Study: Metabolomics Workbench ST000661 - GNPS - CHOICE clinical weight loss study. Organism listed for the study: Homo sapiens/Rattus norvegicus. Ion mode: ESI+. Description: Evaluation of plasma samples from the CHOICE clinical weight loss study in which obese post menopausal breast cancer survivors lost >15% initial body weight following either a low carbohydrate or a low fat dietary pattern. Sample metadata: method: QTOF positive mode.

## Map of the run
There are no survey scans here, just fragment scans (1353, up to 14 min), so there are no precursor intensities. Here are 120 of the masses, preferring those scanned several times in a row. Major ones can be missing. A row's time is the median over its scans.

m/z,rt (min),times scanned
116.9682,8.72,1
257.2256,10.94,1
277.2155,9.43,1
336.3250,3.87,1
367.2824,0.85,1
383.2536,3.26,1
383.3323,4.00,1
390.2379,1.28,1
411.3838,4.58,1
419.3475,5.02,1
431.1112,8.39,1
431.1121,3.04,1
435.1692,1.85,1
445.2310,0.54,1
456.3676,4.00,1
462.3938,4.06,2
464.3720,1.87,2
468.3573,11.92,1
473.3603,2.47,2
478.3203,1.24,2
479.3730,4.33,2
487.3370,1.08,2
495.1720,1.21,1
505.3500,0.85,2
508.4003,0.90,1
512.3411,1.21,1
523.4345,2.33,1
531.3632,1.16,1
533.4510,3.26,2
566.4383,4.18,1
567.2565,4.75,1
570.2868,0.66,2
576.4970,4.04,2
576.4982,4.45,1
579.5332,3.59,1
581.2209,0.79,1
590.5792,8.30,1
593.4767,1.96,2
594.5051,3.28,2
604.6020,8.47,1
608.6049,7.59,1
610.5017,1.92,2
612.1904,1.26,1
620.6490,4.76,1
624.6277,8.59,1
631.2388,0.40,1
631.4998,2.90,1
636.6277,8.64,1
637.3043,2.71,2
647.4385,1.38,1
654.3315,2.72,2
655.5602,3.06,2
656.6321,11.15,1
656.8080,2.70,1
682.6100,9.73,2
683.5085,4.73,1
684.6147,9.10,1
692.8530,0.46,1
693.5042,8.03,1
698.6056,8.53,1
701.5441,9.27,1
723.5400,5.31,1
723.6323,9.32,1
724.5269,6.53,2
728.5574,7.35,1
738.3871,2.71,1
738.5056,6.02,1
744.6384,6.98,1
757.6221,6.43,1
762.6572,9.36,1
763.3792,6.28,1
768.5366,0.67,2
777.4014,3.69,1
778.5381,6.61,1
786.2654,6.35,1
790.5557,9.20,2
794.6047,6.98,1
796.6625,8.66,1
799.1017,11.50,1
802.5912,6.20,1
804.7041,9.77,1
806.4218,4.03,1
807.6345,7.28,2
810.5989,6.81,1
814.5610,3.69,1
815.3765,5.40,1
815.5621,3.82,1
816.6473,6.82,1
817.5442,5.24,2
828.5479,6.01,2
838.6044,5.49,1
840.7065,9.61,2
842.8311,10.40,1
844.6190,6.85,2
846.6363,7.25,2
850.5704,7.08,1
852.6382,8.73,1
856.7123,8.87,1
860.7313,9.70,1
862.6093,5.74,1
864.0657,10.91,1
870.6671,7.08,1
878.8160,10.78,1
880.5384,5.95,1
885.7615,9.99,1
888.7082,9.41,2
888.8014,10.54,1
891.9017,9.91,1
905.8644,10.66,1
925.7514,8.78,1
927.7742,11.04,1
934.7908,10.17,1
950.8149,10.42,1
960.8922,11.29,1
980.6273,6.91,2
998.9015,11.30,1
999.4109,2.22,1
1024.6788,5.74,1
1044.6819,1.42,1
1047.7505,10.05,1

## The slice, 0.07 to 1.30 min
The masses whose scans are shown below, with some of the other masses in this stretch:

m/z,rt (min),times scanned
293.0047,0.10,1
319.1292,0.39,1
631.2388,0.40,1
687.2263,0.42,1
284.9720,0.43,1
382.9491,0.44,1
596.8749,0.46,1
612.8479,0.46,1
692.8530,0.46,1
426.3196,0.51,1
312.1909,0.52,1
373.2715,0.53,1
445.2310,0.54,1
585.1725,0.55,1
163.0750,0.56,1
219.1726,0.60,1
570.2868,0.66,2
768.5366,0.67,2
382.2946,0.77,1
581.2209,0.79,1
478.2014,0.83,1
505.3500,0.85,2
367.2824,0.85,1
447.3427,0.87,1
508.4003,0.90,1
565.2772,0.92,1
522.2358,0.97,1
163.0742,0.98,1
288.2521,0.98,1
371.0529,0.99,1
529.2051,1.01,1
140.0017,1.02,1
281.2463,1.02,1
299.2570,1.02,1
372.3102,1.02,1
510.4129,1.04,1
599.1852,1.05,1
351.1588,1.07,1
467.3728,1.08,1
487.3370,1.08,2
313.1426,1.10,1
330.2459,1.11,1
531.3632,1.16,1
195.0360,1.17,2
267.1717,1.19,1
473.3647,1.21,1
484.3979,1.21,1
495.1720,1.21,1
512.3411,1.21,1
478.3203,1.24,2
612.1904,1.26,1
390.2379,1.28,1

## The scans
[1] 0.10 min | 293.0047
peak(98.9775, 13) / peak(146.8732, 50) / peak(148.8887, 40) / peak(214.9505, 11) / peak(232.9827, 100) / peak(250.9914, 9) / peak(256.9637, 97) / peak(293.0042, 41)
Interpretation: Likely inorganic or metal-containing ion.

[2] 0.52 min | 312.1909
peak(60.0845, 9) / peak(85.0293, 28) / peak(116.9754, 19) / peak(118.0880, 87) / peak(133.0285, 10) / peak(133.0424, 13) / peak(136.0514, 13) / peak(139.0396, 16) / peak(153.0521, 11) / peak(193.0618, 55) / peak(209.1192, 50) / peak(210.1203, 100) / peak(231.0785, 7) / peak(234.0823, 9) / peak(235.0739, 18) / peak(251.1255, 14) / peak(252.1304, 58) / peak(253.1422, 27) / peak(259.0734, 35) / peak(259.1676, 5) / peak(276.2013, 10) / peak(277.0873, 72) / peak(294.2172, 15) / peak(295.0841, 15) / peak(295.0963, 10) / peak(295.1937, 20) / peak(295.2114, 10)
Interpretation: Best ion formula, uncertain: C15H26N3O4+. This spectrum alone may not be enough to confirm it. Some main peaks are unassigned, so the spectrum may be mixed.

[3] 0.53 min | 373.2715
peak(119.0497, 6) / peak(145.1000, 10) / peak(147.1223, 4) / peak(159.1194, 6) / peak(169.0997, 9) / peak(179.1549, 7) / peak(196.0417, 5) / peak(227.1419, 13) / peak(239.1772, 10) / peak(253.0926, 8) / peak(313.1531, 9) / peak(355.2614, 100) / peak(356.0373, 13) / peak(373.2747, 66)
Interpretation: The ion is C24H37O3+. This scan alone may not settle the call.

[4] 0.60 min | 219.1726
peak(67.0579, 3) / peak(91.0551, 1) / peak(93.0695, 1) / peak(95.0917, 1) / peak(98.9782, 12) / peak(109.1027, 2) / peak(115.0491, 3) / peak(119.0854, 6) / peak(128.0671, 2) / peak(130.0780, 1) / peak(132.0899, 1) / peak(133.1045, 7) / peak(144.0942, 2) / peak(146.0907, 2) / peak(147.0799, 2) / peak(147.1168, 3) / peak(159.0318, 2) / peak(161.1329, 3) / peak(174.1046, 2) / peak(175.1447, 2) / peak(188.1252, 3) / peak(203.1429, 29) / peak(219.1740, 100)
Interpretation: The ion is C15H23O+.
Peak formulas, by exact mass: 219.1740 C15H23O+ precursor | 203.1429 C14H19O+ (CH4 lost) | 161.1329 C12H17+ (C3H6O lost) | 147.1168 C11H15+ (C4H8O lost) | 147.0799 C10H11O+ (C5H12 lost) | 119.0854 C9H11+ | 93.0695 C7H9+ | 91.0551 C7H7+

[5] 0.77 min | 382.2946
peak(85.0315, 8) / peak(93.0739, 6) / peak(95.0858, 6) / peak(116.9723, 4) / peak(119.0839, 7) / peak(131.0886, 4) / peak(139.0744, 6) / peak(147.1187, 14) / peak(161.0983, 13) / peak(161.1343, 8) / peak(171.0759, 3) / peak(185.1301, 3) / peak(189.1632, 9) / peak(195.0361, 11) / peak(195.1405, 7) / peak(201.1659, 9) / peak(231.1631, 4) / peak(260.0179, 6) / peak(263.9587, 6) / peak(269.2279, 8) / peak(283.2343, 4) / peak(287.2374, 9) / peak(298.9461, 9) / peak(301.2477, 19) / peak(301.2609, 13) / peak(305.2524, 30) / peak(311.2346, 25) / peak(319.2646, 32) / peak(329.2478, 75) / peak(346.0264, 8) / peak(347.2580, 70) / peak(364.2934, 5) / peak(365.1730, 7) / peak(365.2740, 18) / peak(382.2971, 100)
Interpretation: The ion is C22H40NO4+.
Ranked candidates for C22H36O4 [M+NH4]+: Ciprostene (calcium salt), CCCCCC(O)C=CC1C(O)CC2(C)CC(=CCCCC(=O)O)CC12, p=0.16 | other, p=0.84
Peak formulas, by exact mass: 382.2971 C22H40NO4+ precursor | 347.2580 C22H35O3+ (H2O + NH3 lost) | 329.2478 C22H33O2+ (2 H2O + NH3 lost) | 319.2646 C21H35O2+ (CH5NO2 lost) | 287.2374 C20H31O+ | 269.2279 C20H29+ | 189.1632 C14H21+ | 95.0858 C7H11+

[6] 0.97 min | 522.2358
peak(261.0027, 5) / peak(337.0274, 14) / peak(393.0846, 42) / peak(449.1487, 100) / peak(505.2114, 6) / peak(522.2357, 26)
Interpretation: Formula C23H36O10S ([M+NH4]+), rings plus double bonds: 6. No structure assigned.
Peak formulas, by exact mass: 522.2357 C23H40NO10S+ precursor | 505.2114 C23H37O10S+ (NH3 lost) | 449.1487 C19H29O10S+ (C4H11N lost) | 393.0846 C15H21O10S+

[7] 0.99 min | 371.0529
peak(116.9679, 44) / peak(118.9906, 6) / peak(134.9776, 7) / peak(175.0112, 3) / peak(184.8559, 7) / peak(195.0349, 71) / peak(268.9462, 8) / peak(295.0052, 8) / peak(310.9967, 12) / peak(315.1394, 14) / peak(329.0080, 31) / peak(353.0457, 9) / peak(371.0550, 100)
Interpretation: Likely metal adduct ion.

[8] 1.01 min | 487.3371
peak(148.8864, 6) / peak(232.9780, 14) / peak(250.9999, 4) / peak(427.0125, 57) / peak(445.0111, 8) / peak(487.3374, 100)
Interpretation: Best ion formula, uncertain: C28H48NaO5+. This ion alone may not settle the call.

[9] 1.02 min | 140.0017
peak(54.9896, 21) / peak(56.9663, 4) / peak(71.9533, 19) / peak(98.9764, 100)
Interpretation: Likely inorganic or metal-containing ion.

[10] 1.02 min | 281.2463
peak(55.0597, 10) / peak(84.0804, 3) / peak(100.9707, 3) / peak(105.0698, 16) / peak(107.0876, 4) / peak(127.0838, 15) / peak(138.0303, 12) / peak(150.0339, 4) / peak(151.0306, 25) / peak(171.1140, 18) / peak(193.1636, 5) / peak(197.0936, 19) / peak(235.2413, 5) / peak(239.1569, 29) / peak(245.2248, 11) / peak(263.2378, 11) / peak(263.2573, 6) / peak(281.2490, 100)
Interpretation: Neutral losses: H2O to 263.2378, CH2O2 to 235.2413.

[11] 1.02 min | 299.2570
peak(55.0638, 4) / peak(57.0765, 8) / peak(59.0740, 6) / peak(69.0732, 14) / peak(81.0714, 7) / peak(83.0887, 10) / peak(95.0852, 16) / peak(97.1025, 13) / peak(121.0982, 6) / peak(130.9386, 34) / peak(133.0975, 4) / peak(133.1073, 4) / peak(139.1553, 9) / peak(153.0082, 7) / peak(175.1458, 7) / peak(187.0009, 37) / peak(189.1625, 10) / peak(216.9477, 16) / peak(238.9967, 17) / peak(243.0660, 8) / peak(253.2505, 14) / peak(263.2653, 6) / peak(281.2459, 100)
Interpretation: The ion is C18H35O3+. This scan alone may not settle the call.

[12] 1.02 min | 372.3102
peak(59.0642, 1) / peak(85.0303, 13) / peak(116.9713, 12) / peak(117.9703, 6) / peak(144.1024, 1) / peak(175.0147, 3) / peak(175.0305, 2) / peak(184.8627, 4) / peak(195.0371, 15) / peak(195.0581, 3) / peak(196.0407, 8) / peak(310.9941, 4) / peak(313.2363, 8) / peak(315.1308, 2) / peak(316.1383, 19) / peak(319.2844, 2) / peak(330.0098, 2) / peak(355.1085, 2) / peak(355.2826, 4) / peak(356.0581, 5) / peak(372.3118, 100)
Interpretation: The ion is C21H42NO4+.

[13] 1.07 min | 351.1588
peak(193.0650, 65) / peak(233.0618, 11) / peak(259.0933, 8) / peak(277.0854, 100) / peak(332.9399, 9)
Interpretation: Best ion formula, uncertain: C22H23O4+.
Peak formulas, by exact mass: 277.0854 C18H13O3+ (C4H10O lost) | 193.0650 C14H9O+

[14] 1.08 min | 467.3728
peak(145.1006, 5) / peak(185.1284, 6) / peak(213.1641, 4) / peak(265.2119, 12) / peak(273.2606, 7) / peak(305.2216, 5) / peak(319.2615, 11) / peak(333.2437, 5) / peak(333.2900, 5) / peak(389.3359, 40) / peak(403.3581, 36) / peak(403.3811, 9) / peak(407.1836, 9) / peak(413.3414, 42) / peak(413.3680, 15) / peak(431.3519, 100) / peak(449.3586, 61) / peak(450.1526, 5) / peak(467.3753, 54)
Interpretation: Best ion formula, uncertain: C28H51O5+. This ion alone may not settle the call.
Peak formulas, by exact mass: 467.3753 C28H51O5+ precursor | 431.3519 C28H47O3+ (2 H2O lost) | 413.3414 C28H45O2+ (3 H2O lost) | 403.3581 C27H47O2+ (CH2O2 + H2O lost) | 213.1641 C16H21+ | 145.1006 C11H13+

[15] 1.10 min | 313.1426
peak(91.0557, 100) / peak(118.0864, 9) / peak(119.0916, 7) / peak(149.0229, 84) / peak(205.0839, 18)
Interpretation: The ion is C19H21O4+. This scan alone may not settle the call.

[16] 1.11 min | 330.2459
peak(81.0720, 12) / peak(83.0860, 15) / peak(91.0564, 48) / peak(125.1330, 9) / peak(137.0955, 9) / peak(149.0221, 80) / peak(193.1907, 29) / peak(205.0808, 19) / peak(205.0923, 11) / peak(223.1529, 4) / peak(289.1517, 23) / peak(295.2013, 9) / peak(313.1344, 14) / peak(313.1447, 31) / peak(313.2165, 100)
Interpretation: Small ions: 125.1330 C9H17+, 83.0860 C6H11+.

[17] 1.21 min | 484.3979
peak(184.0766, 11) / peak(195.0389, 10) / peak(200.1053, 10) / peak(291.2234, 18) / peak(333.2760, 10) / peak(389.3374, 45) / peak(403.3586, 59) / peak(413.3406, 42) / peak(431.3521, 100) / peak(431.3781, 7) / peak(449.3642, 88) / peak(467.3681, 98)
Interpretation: Best ion formula, uncertain: C28H54NO5+.
Peak formulas, by exact mass: 449.3642 C28H49O4+ (H2O + NH3 lost) | 431.3521 C28H47O3+ (2 H2O + NH3 lost) | 413.3406 C28H45O2+ | 403.3586 C27H47O2+

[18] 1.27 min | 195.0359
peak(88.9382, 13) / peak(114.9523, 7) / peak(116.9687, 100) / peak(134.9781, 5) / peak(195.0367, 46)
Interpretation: Likely inorganic or metal-containing ion.

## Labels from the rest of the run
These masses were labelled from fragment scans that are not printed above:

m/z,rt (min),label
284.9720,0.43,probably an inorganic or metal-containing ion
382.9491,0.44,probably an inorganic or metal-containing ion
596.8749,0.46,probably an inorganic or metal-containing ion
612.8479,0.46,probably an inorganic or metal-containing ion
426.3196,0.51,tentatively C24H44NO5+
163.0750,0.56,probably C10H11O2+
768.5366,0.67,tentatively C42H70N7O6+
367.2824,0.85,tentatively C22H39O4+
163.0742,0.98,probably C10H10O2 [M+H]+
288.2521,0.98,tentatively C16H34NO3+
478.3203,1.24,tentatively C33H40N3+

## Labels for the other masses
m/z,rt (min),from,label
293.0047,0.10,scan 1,probably an inorganic or metal-containing ion
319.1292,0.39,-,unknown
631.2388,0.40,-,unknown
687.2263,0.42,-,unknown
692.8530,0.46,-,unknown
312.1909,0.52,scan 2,tentatively C15H26N3O4+ (the spectrum may be mixed)
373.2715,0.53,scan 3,probably C24H37O3+
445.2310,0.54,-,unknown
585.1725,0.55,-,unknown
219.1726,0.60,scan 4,C15H23O+
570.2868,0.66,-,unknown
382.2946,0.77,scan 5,C22H40NO4+
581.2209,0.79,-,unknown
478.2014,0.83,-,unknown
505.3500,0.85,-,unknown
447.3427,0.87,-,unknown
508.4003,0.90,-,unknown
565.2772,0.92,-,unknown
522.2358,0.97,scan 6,probably C23H36O10S [M+NH4]+
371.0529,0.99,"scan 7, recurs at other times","probably a metal adduct ion (perhaps background, or a peak's tail)"
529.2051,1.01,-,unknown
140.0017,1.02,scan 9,probably an inorganic or metal-containing ion
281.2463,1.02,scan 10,unknown
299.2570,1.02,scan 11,probably C18H35O3+
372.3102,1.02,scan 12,probably C21H42NO4+
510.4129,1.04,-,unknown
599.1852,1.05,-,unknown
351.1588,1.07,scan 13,tentatively C22H23O4+
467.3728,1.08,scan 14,tentatively C28H51O5+
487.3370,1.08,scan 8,tentatively C28H48NaO5+
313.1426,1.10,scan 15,probably C19H21O4+
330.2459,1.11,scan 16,unknown
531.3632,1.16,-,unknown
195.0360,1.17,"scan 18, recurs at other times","probably an inorganic or metal-containing ion (perhaps background, or a peak's tail)"
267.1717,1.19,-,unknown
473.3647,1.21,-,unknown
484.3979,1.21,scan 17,tentatively C28H54NO5+
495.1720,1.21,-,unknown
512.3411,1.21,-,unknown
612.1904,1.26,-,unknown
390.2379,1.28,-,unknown